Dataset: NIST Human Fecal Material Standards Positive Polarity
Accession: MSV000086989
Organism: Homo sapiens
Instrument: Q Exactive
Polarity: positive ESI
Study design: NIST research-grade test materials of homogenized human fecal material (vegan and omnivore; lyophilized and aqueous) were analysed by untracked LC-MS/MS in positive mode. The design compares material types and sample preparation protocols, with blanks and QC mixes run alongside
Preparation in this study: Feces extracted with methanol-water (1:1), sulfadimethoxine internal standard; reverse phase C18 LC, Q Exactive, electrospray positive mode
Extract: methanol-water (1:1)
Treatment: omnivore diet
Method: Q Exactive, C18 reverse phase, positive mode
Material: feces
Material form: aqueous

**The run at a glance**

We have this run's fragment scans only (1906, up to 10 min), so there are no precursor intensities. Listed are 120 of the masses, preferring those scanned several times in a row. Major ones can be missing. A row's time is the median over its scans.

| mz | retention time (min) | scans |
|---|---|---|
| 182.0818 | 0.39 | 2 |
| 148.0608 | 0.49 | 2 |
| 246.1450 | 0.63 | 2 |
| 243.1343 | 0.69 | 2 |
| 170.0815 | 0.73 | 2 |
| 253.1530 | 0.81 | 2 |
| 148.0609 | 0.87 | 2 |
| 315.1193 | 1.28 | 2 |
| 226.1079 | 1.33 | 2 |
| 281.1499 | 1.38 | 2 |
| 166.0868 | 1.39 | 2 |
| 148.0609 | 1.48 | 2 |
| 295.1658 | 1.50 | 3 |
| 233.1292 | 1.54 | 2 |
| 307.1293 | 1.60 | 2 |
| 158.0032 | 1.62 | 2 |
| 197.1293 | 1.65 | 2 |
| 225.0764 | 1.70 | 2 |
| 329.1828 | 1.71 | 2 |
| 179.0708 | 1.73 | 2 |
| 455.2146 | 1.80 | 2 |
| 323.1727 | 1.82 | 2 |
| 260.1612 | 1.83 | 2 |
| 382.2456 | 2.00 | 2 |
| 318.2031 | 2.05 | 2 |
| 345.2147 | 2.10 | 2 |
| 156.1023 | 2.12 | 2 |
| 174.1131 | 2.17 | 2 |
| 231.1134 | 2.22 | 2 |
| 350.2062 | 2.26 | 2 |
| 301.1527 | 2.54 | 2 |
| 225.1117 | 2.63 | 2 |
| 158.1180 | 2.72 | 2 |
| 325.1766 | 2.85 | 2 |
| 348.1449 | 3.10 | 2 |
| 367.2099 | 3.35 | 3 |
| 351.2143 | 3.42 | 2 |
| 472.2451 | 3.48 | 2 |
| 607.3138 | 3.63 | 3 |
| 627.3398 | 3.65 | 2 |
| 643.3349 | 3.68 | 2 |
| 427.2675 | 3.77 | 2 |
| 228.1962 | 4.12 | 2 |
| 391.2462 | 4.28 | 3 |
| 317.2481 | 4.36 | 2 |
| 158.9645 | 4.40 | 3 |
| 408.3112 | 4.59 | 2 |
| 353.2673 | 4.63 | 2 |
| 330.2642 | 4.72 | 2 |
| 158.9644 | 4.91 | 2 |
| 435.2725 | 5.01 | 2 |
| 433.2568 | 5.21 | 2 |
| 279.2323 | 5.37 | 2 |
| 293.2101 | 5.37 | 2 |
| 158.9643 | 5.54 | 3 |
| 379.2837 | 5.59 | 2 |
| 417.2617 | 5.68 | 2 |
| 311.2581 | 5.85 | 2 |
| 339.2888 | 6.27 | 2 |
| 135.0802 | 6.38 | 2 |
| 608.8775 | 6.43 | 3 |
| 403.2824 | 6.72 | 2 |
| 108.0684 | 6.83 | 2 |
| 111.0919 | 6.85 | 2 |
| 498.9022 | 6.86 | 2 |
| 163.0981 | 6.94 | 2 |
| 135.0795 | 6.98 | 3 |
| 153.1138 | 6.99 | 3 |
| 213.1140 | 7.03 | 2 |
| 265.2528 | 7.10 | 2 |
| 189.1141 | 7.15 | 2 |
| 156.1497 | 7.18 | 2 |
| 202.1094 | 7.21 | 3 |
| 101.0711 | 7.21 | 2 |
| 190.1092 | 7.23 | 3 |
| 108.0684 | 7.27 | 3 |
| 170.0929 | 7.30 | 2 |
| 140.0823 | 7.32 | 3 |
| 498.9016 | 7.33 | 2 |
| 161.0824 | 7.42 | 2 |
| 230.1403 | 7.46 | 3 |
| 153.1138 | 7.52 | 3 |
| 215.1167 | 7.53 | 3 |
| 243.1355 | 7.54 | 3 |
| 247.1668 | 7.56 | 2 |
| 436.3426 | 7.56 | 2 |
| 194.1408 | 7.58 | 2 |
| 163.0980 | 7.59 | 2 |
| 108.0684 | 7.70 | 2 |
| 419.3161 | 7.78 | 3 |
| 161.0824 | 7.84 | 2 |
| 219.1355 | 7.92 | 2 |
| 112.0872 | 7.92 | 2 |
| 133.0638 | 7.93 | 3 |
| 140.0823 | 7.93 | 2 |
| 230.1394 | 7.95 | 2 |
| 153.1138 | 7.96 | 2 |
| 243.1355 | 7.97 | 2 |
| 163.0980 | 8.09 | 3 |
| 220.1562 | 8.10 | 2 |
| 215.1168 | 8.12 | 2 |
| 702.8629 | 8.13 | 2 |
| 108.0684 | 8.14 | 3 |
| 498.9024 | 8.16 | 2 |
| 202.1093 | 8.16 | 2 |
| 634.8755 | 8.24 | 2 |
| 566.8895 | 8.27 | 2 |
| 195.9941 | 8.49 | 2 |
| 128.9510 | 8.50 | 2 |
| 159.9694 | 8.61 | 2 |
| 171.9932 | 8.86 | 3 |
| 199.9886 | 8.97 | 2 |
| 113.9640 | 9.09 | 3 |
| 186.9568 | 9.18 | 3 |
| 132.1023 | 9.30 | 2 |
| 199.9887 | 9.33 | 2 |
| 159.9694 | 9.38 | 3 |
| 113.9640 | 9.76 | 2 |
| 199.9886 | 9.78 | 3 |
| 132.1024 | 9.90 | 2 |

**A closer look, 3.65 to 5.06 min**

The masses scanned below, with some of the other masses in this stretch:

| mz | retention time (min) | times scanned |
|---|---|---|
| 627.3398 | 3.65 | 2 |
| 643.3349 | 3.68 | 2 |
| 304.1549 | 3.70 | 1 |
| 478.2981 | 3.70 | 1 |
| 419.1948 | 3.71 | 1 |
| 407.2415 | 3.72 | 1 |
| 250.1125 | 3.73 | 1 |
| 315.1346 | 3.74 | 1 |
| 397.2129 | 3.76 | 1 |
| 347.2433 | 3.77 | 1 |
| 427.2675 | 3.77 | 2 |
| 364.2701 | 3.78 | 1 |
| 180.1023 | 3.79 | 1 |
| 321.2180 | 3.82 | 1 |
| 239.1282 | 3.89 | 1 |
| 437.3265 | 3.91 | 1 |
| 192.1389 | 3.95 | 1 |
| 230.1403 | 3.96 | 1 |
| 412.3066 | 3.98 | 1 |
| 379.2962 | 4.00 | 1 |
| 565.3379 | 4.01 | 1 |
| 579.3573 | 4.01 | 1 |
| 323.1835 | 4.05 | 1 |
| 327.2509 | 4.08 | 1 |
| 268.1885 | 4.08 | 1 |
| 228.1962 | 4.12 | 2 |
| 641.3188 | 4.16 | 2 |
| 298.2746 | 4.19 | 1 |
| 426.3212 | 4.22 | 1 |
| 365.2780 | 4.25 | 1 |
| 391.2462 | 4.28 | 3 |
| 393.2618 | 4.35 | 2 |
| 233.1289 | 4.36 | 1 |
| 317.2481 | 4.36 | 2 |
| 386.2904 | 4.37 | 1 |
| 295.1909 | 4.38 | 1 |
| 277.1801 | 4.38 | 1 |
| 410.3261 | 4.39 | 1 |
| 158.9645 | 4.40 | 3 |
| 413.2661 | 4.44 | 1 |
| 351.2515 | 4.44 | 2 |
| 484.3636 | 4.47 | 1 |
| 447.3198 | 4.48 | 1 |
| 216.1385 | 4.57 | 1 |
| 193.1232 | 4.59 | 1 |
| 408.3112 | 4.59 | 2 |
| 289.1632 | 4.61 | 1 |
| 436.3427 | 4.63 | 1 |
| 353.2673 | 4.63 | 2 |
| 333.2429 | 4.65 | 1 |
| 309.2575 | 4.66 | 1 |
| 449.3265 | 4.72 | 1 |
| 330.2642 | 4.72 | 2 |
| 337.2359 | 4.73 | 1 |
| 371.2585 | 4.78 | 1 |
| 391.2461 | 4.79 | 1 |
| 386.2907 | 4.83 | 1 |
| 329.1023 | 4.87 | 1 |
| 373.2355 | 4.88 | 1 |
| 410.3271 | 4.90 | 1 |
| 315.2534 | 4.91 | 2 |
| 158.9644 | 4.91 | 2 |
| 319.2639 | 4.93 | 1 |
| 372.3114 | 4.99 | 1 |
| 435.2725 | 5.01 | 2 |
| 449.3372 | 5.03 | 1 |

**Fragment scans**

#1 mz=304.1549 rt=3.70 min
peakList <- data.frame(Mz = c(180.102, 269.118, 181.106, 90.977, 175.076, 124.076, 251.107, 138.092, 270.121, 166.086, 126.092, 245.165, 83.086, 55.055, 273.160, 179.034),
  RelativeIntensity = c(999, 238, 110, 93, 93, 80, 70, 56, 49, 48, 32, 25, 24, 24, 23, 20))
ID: Composition C17H22NO4+; not identified further.
Fragment ions:
269.118 C17H17O3+ loss of H2O + NH3
251.107 C17H15O2+ loss of 2 H2O + NH3
180.102 C10H14NO2+ loss of C7H8O2
175.076 C11H11O2+ loss of C6H11NO2
166.086 C9H12NO2+ loss of C8H10O2

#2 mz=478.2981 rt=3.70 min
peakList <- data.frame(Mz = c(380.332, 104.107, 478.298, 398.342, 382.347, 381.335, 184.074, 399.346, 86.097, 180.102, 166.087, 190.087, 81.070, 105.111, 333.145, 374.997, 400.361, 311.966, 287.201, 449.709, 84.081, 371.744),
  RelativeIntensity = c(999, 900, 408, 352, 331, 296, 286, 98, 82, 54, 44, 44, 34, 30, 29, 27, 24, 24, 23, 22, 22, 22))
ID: Neutral losses: SO3 to 398.342. Small ions: 104.107 C5H14NO+, 86.097 C5H12N+. Commonly read as 104.107 (choline), though other structures fit. Ranked ion formulas (unconfirmed): C27H44NO4S+, score 0.17.

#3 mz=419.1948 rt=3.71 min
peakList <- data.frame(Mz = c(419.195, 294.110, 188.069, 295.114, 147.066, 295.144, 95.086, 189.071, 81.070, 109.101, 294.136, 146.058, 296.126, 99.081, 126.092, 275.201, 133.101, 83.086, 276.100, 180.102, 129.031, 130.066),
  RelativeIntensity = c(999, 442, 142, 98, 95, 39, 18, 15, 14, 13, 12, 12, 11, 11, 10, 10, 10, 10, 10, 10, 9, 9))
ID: Ion formula probably C23H28N2NaO4+.
Fragment ions:
419.195 precursor
295.144 C18H19N2O2+ loss of C5H9NaO2
294.110 C16H17NNaO3+ loss of C7H11NO
188.069 C9H11NNaO2+
147.066 C6H11O4+
95.086 C7H11+

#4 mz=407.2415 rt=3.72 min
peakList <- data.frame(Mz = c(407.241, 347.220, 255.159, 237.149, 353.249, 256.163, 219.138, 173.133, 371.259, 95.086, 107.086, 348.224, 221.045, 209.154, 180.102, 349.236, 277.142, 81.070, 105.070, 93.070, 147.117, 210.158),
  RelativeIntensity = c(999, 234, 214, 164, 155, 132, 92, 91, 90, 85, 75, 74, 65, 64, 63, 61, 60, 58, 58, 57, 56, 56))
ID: Ion formula probably C21H36NaO6+.
Fragment ions:
407.241 precursor
349.236 C19H34NaO4+ loss of C2H2O2
347.220 C19H32NaO4+ loss of C2H4O2
277.142 C14H22NaO4+ loss of C7H14O2
255.159 C14H23O4+ loss of C7H13NaO2
237.149 C14H21O3+ loss of C7H15NaO3
219.138 C14H19O2+
209.154 C13H21O2+ loss of C8H15NaO4
173.133 C13H17+
147.117 C11H15+
107.086 C8H11+
105.070 C8H9+
95.086 C7H11+
93.070 C7H9+
81.070 C6H9+

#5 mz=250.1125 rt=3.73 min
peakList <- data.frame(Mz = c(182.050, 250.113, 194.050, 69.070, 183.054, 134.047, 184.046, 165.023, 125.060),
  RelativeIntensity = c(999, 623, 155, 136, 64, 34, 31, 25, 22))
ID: Tentatively N-(3-methylbut-2-enyl)-2-methylsulfanyl-7H-purin-6-amine, CSc1nc(NCC=C(C)C)c2[nH]cnc2n1 (C11H15N5S, [M+H]+).
Fragment ions:
250.113 precursor
194.050 C7H8N5S+ loss of C4H8
182.050 C6H8N5S+ loss of C5H8
69.070 C5H9+ loss of C6H7N5S
Candidates for C11H15N5S [M+H]+, with the chance of each:
N-(3-methylbut-2-enyl)-2-methylsulfanyl-7H-purin-6-amine, CSc1nc(NCC=C(C)C)c2[nH]cnc2n1 (0.62)
something else (0.38)

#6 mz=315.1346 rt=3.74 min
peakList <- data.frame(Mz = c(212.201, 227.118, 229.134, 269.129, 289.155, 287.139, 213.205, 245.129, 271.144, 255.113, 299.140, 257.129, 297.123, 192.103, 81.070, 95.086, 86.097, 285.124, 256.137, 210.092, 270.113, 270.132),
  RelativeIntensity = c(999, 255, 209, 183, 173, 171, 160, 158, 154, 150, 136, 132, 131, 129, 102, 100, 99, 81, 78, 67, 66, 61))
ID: Ion formula probably C17H19N2O4+. The call may need more than this one scan.
Fragment ions:
297.123 C17H17N2O3+ loss of H2O
287.139 C16H19N2O3+ loss of CO
285.124 C16H17N2O3+ loss of CH2O
271.144 C16H19N2O2+ loss of CO2
270.113 C16H16NO3+ loss of CH3NO
269.129 C16H17N2O2+ loss of CH2O2
257.129 C15H17N2O2+ loss of C2H2O2
255.113 C15H15N2O2+ loss of C2H4O2
245.129 C14H17N2O2+ loss of C3H2O2
229.134 C14H17N2O+ loss of C3H2O3
227.118 C14H15N2O+ loss of C3H4O3
210.092 C14H12NO+ loss of C3H7NO3
192.103 C11H14NO2+ loss of C6H5NO2
95.086 C7H11+
86.097 C5H12N+
81.070 C6H9+

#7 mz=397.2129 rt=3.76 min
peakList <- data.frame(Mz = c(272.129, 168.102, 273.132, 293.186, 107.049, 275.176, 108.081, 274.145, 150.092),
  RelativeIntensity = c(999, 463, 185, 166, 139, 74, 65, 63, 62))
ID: Ion formula probably C23H29N2O4+. This ion alone may not settle the call.
Fragment ions:
293.186 C16H25N2O3+ loss of C7H4O
275.176 C16H23N2O2+ loss of C7H6O2
274.145 C16H20NO3+ loss of C7H9NO
272.129 C16H18NO3+ loss of C7H11NO
168.102 C9H14NO2+
150.092 C9H12NO+
108.081 C7H10N+
107.049 C7H7O+

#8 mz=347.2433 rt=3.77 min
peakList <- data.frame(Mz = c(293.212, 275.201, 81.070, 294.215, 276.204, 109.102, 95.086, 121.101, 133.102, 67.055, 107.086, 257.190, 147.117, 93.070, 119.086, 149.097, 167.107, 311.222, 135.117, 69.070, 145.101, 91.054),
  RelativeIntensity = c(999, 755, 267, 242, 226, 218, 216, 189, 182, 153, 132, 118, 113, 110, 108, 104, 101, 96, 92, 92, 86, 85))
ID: Likely formula C18H34O6 ([M+H]+, ion C18H35O6+). Class: Fatty Acyls.
Fragment ions:
311.222 C18H31O4+ loss of 2 H2O
293.212 C18H29O3+ loss of 3 H2O
275.201 C18H27O2+
257.190 C18H25O+
167.107 C10H15O2+
149.097 C10H13O+
147.117 C11H15+
145.101 C11H13+
135.117 C10H15+
133.102 C10H13+
121.101 C9H13+
119.086 C9H11+
109.102 C8H13+
107.086 C8H11+
95.086 C7H11+
93.070 C7H9+
91.054 C7H7+
81.070 C6H9+
69.070 C5H9+
67.055 C5H7+

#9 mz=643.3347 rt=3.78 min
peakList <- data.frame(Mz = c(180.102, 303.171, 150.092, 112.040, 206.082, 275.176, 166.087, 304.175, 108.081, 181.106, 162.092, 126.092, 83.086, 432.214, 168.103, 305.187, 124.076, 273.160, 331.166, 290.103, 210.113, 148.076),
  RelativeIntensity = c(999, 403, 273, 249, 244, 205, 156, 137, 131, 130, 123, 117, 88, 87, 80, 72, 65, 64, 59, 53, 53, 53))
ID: Small ions: 168.103 C9H14NO2+, 166.087 C9H12NO2+, 150.092 C9H12NO+, 126.092 C7H12NO+, 124.076 C7H10NO+, 112.040 C5H6NO2+, 108.081 C7H10N+, 83.086 C6H11+. Ranked ion formulas (unconfirmed): C33H47N4O9+, score 0.13.

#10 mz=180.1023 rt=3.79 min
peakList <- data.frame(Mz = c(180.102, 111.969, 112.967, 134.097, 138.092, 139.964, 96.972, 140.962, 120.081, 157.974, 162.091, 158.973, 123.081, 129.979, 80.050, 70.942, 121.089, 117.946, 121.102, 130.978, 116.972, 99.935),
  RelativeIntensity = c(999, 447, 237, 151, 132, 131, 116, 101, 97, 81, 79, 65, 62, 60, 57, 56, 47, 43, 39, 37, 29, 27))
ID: Ion formula probably C10H14NO2+.

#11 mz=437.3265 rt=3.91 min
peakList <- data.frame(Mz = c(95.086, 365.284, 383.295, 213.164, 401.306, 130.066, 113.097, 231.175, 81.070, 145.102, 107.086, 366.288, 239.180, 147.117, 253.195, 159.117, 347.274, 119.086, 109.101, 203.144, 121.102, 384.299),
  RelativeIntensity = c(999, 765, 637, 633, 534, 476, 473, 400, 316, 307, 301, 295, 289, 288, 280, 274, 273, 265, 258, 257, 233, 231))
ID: Likely formula C26H44O5 ([M+H]+, ion C26H45O5+). Class: Steroids and steroid derivatives.
Fragment ions:
401.306 C26H41O3+ loss of 2 H2O
383.295 C26H39O2+ loss of 3 H2O
365.284 C26H37O+
347.274 C26H35+
239.180 C18H23+
231.175 C16H23O+
213.164 C16H21+
203.144 C14H19O+
159.117 C12H15+
147.117 C11H15+
145.102 C11H13+
121.102 C9H13+
119.086 C9H11+
113.097 C7H13O+
109.101 C8H13+
107.086 C8H11+
95.086 C7H11+
81.070 C6H9+

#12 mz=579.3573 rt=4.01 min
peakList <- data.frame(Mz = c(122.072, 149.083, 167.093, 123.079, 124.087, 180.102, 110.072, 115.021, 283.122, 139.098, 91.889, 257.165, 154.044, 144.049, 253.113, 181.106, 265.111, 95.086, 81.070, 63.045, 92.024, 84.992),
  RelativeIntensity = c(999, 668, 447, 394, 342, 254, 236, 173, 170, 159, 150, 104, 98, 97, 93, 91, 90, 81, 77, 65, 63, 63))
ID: Small ions: 167.093 C7H11N4O+, 149.083 C7H9N4+, 139.098 C6H11N4+, 124.087 C6H10N3+, 122.072 C6H8N3+, 110.072 C5H8N3+, 95.086 C7H11+, 92.024 C4H2N3+, 81.070 C6H9+. Commonly read as 110.072 (histidine immonium), though other structures fit.

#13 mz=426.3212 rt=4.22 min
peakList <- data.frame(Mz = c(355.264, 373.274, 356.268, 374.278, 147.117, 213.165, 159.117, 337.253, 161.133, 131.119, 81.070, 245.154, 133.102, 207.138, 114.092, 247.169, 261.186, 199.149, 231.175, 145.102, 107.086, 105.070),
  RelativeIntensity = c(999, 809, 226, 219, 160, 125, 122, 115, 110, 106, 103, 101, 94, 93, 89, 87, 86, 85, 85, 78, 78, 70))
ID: Composition C24H44NO5+; not identified further. Class: Steroids and steroid derivatives.
Fragment ions:
373.274 C24H37O3+ loss of 2 H2O + NH3
355.264 C24H35O2+
337.253 C24H33O+
231.175 C16H23O+
213.165 C16H21+
207.138 C13H19O2+
199.149 C15H19+
161.133 C12H17+
159.117 C12H15+
147.117 C11H15+
145.102 C11H13+
133.102 C10H13+
107.086 C8H11+
105.070 C8H9+
81.070 C6H9+

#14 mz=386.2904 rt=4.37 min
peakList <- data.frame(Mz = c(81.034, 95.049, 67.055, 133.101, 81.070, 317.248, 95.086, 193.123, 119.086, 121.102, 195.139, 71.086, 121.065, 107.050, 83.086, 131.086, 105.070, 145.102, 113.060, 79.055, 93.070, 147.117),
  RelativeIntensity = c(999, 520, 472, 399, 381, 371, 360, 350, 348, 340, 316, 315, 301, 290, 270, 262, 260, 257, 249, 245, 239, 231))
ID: Composition C21H40NO5+; not identified further.
Fragment ions:
195.139 C12H19O2+ loss of C9H21NO3
193.123 C12H17O2+
147.117 C11H15+
145.102 C11H13+
133.101 C10H13+
131.086 C10H11+
121.102 C9H13+
121.065 C8H9O+
119.086 C9H11+
113.060 C6H9O2+
107.050 C7H7O+
105.070 C8H9+
95.086 C7H11+
95.049 C6H7O+
93.070 C7H9+
83.086 C6H11+
81.070 C6H9+
81.034 C5H5O+
79.055 C6H7+
71.086 C5H11+
67.055 C5H7+

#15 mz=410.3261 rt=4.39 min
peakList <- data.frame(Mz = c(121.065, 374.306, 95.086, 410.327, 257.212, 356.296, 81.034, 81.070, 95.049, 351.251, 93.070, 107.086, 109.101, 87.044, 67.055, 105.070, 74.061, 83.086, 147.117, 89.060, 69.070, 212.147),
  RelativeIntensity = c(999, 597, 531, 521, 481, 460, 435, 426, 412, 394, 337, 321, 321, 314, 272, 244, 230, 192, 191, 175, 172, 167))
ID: Neutral losses: 2 H2O to 374.306, 3 H2O to 356.296. Ranked ion formulas (unconfirmed): C24H44NO4+, score 0.55. Under C24H44NO4+: fragments: 374.306 C24H40NO2+, 356.296 C24H38NO+, 257.212 C15H29O3+, 147.117 C11H15+, 121.065 C8H9O+, 109.101 C8H13+, 107.086 C8H11+, 105.070 C8H9+, 95.086 C7H11+, 95.049 C6H7O+, 93.070 C7H9+, 87.044 C4H7O2+, 83.086 C6H11+, 81.070 C6H9+, 81.034 C5H5O+, 69.070 C5H9+, 67.055 C5H7+.

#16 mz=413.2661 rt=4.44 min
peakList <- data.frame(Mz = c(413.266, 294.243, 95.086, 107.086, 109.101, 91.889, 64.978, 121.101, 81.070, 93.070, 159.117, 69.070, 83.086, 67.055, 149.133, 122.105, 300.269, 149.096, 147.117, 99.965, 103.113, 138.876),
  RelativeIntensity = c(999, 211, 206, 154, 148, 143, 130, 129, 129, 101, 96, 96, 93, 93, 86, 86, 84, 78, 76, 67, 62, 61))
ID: Likely formula C24H38O4 ([M+Na]+, ion C24H38NaO4+). A better scan would help confirm this.
Fragment ions:
413.266 precursor
159.117 C12H15+
149.133 C11H17+
149.096 C10H13O+
147.117 C11H15+
121.101 C9H13+
109.101 C8H13+
107.086 C8H11+
103.113 C6H15O+
95.086 C7H11+
93.070 C7H9+
83.086 C6H11+
81.070 C6H9+
69.070 C5H9+
67.055 C5H7+
Candidates for C24H38O4 [M+Na]+, with the chance of each:
3a,7k-chenodeoxy-cholic-acid, CC(CCC(=O)O)C1CCC2C3C(=O)CC4CC(O)CCC4(C)C3CCC12C (0.24)
12-Ketolithocholic acid, CC(CCC(=O)O)C1CCC2C3CCC4CC(O)CCC4(C)C3CC(=O)C12C (0.11)
12alpha-hydroxy-3-oxo-5beta-cholan-24-oate, CC(CCC(=O)O)C1CCC2C3CCC4CC(=O)CCC4(C)C3CC(O)C12C (0.04)
3beta,6beta-Dihydroxychol-4-en-24-oic Acid, CC(CCC(=O)O)C1CCC2C3CC(O)C4=CC(O)CCC4(C)C3CCC12C (0.03)
7alpha-hydroxy-3-oxo-5beta-cholan-24-oate, CC(CCC(=O)O)C1CCC2C3C(O)CC4CC(=O)CCC4(C)C3CCC12C (0.03)
something else (0.55)

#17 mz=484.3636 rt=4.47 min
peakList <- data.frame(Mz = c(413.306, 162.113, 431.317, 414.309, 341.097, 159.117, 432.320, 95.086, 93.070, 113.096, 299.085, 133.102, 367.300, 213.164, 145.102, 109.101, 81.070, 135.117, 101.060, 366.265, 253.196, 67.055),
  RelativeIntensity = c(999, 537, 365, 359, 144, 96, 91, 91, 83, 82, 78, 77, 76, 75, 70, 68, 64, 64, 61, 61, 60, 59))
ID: Composition C27H50NO6+; not identified further. Class: Steroids and steroid derivatives.
Fragment ions:
431.317 C27H43O4+ loss of 2 H2O + NH3
413.306 C27H41O3+
367.300 C26H39O+
366.265 C21H36NO4+ loss of C6H14O2
253.196 C19H25+
213.164 C16H21+
162.113 C7H16NO3+
159.117 C12H15+
145.102 C11H13+
135.117 C10H15+
133.102 C10H13+
113.096 C7H13O+
109.101 C8H13+
101.060 C5H9O2+
95.086 C7H11+
93.070 C7H9+
81.070 C6H9+
67.055 C5H7+

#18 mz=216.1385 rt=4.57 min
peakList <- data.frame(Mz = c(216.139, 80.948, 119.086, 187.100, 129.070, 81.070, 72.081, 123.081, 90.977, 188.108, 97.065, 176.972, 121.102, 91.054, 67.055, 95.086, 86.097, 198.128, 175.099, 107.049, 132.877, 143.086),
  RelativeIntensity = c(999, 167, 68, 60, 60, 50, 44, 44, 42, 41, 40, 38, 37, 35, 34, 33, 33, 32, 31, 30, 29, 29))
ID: Ion formula probably C14H18NO+.
Fragment ions:
216.139 precursor
198.128 C14H16N+ loss of H2O
188.108 C12H14NO+ loss of C2H4
187.100 C12H13NO+•
143.086 C11H11+ loss of C3H7NO
129.070 C10H9+ loss of C4H9NO
123.081 C8H11O+ loss of C6H7N
121.102 C9H13+ loss of C5H5NO
119.086 C9H11+ loss of C5H7NO
107.049 C7H7O+ loss of C7H11N
97.065 C6H9O+ loss of C8H9N
95.086 C7H11+ loss of C7H7NO
91.054 C7H7+ loss of C7H11NO
86.097 C5H12N+ loss of C9H6O
81.070 C6H9+ loss of C8H9NO
72.081 C4H10N+ loss of C10H8O
67.055 C5H7+ loss of C9H11NO

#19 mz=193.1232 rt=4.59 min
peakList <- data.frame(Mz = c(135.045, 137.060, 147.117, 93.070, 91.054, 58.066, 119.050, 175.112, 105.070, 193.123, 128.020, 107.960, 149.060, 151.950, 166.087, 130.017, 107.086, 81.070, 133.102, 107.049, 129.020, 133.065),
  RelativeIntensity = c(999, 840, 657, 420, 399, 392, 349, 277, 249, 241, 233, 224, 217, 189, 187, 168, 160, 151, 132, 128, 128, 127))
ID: Likely formula C12H16O2 ([M+H]+, ion C12H17O2+).
Fragment ions:
193.123 precursor
175.112 C12H15O+ loss of H2O
149.060 C9H9O2+ loss of C3H8
147.117 C11H15+ loss of CH2O2
137.060 C8H9O2+ loss of C4H8
135.045 C8H7O2+ loss of C4H10
133.102 C10H13+ loss of C2H4O2
133.065 C9H9O+ loss of C3H8O
119.050 C8H7O+ loss of C4H10O
107.086 C8H11+ loss of C4H6O2
107.049 C7H7O+ loss of C5H10O
105.070 C8H9+ loss of C4H8O2
93.070 C7H9+ loss of C5H8O2
91.054 C7H7+ loss of C5H10O2
81.070 C6H9+ loss of C6H8O2
Candidates for C12H16O2 [M+H]+, with the chance of each:
Senkyunolide A, CCCCC1OC(=O)C2=C1CCC=C2 (0.27)
ibufenac, CC(C)Cc1ccc(CC(=O)O)cc1 (0.07)
4-oxatetracyclo[5.5.1.02,6.08,12]tridecan-3-one, O=C1OCC2C3CC(C4CCCC34)C12 (0.05)
something else (0.61)

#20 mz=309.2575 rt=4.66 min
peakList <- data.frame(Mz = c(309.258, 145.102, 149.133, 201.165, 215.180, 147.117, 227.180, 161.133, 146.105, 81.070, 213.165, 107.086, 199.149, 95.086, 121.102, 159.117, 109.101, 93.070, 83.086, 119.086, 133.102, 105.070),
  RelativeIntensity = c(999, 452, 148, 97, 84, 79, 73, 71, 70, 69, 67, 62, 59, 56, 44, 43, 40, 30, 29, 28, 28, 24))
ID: Composition C23H33+; not identified further. May be an in-source fragment.
Fragment ions:
309.258 precursor
227.180 C17H23+ loss of C6H10
215.180 C16H23+ loss of C7H10
213.165 C16H21+ loss of C7H12
201.165 C15H21+ loss of C8H12
199.149 C15H19+ loss of C8H14
161.133 C12H17+ loss of C11H16
159.117 C12H15+ loss of C11H18
149.133 C11H17+ loss of C12H16
147.117 C11H15+ loss of C12H18
145.102 C11H13+ loss of C12H20
133.102 C10H13+ loss of C13H20
121.102 C9H13+ loss of C14H20
119.086 C9H11+ loss of C14H22
109.101 C8H13+
107.086 C8H11+
105.070 C8H9+
95.086 C7H11+
93.070 C7H9+
83.086 C6H11+
81.070 C6H9+

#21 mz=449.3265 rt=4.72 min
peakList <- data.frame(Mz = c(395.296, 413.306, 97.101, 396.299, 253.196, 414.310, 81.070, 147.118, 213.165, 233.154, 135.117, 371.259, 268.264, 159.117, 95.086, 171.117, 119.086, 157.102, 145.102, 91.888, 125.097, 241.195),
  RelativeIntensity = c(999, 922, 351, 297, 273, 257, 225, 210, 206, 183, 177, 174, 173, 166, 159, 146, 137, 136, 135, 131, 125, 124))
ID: Level 3: related to the [M+H]+ ion of trihydroxycholestanoic acid, CC(CCCC(C)C1CCC2C3C(O)CC4CC(O)CCC4(C)C3CC(O)C12C)C(=O)O, with -H2 (-2.0157 Da). (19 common, 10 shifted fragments) Ion C27H45O5+, neutral C27H44O5. The scaffold is a hypothesis.
Fragment ions:
413.306 C27H41O3+ loss of 2 H2O
395.296 C27H39O2+ loss of 3 H2O
241.195 C18H25+
233.154 C15H21O2+
213.165 C16H21+
171.117 C13H15+
159.117 C12H15+
157.102 C12H13+
147.118 C11H15+
145.102 C11H13+
135.117 C10H15+
119.086 C9H11+
97.101 C7H13+
95.086 C7H11+
81.070 C6H9+

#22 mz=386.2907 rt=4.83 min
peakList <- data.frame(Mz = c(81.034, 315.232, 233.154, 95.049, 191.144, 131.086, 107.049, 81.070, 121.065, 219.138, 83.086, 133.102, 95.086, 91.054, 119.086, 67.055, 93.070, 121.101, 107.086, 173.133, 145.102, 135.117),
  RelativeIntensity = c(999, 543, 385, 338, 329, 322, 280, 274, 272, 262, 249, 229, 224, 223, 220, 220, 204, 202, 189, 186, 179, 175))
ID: Likely formula C21H36O5 ([M+NH4]+, ion C21H40NO5+).
Fragment ions:
315.232 C21H31O2+
191.144 C13H19O+
173.133 C13H17+
145.102 C11H13+
135.117 C10H15+
133.102 C10H13+
131.086 C10H11+
121.101 C9H13+
121.065 C8H9O+
119.086 C9H11+
107.086 C8H11+
107.049 C7H7O+
95.086 C7H11+
95.049 C6H7O+
93.070 C7H9+
91.054 C7H7+
83.086 C6H11+
81.070 C6H9+
81.034 C5H5O+
67.055 C5H7+

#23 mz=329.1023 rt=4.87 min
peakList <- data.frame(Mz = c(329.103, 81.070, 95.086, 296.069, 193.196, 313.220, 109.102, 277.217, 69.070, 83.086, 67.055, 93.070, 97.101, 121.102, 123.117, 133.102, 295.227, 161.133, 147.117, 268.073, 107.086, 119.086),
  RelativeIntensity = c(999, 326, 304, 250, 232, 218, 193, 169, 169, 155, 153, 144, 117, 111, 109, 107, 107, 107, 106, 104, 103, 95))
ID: Likely formula C18H16O6 ([M+H]+, ion C18H17O6+).
Fragment ions:
329.103 precursor
296.069 C17H12O5+•
268.073 C16H12O4+•
133.102 C10H13+ loss of C8H4O6
119.086 C9H11+
107.086 C8H11+
95.086 C7H11+
93.070 C7H9+
83.086 C6H11+
81.070 C6H9+
69.070 C5H9+
67.055 C5H7+

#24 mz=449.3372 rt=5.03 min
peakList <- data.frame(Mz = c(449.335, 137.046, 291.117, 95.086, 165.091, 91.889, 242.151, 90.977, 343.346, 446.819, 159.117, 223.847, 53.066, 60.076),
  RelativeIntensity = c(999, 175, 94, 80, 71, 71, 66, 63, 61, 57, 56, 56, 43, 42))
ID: Small ions: 159.117 C12H15+, 137.046 C5H5N4O+, 95.086 C7H11+.

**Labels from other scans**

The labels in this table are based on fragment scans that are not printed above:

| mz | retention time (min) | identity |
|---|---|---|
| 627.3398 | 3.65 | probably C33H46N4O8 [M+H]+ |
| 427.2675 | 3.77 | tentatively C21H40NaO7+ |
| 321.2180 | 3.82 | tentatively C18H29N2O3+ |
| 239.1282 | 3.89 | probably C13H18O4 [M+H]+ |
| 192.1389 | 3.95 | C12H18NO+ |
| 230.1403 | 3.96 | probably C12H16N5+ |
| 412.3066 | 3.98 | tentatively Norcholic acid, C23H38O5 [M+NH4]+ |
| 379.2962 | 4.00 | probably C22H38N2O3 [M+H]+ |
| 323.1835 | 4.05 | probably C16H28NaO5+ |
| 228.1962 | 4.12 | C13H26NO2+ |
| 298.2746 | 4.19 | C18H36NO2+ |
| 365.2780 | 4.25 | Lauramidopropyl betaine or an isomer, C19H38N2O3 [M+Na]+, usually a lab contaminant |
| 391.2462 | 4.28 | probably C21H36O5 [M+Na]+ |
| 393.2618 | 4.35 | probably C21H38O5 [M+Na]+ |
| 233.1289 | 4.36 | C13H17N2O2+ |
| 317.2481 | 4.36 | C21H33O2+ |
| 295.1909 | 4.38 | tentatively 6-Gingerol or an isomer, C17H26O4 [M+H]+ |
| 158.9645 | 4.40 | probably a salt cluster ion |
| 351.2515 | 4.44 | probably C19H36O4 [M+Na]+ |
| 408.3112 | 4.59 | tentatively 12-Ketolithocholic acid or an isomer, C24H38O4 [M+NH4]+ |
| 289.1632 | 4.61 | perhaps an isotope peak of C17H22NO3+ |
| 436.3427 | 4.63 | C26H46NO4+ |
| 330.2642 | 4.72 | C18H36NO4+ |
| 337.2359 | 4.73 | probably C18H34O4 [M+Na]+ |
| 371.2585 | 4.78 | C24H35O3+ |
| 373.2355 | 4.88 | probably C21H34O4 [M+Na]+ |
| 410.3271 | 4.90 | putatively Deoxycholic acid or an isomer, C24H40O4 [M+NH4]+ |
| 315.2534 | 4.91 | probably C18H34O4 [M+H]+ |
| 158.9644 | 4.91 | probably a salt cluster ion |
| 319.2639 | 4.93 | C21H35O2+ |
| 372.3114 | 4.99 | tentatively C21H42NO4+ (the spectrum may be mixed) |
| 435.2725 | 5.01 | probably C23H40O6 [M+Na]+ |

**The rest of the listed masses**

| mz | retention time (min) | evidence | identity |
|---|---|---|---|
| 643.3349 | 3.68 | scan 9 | unknown |
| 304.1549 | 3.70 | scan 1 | C17H22NO4+ |
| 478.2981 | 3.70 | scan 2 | unknown |
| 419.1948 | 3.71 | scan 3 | tentatively C23H28N2NaO4+ |
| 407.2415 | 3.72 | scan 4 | tentatively C21H36NaO6+ |
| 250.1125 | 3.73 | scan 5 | tentatively N-(3-methylbut-2-enyl)-2-methylsulfanyl-7H-purin-6-amine, C11H15N5S [M+H]+ |
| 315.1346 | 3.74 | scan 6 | tentatively C17H19N2O4+ |
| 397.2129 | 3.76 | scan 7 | tentatively C23H29N2O4+ |
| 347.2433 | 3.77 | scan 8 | probably C18H34O6 [M+H]+ |
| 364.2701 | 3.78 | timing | probably [M+NH4]+ of the molecule that gives 347.2433 (C18H34O6) |
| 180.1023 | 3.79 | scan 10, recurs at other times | tentatively C10H14NO2+ (perhaps background, or a peak's tail) |
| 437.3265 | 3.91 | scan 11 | probably C26H44O5 [M+H]+ |
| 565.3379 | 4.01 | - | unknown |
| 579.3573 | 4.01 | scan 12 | unknown |
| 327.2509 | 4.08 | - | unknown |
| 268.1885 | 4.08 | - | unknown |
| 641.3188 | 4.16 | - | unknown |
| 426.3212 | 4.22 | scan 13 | C24H44NO5+ |
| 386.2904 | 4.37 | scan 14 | C21H40NO5+ |
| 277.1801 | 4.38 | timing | probably [M+H-H2O]+ of the molecule that gives 295.1909 (tentatively 6-Gingerol or an isomer) |
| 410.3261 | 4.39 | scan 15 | unknown |
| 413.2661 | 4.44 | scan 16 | probably C24H38O4 [M+Na]+ |
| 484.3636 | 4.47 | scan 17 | C27H50NO6+ |
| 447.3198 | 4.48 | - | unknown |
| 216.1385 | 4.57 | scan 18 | tentatively C14H18NO+ |
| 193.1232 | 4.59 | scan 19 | probably C12H16O2 [M+H]+ |
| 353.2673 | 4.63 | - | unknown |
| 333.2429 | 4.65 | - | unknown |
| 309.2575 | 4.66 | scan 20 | probably C23H33+ |
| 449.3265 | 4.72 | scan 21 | probably C27H44O5 [M+H]+ |
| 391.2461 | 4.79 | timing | probably [M+Na]+ of the molecule that gives 386.2907 (C21H36O5) |
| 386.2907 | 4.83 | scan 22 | probably C21H36O5 [M+NH4]+ |
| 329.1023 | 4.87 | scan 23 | probably C18H16O6 [M+H]+ |
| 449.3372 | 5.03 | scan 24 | unknown |

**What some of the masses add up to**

- At 3.77 min, 2 masses probably come from one molecule, C18H34O6: 347.2433 [M+H]+ and 364.2701 [M+NH4]+.
- At 4.38 min, 2 masses probably come from one molecule, tentatively 6-Gingerol or an isomer (C17H26O4): 295.1909 [M+H]+ and 277.1801 [M+H-H2O]+.
- At 4.83 min, 2 masses probably come from one molecule, C21H36O5: 386.2907 [M+NH4]+ and 391.2461 [M+Na]+.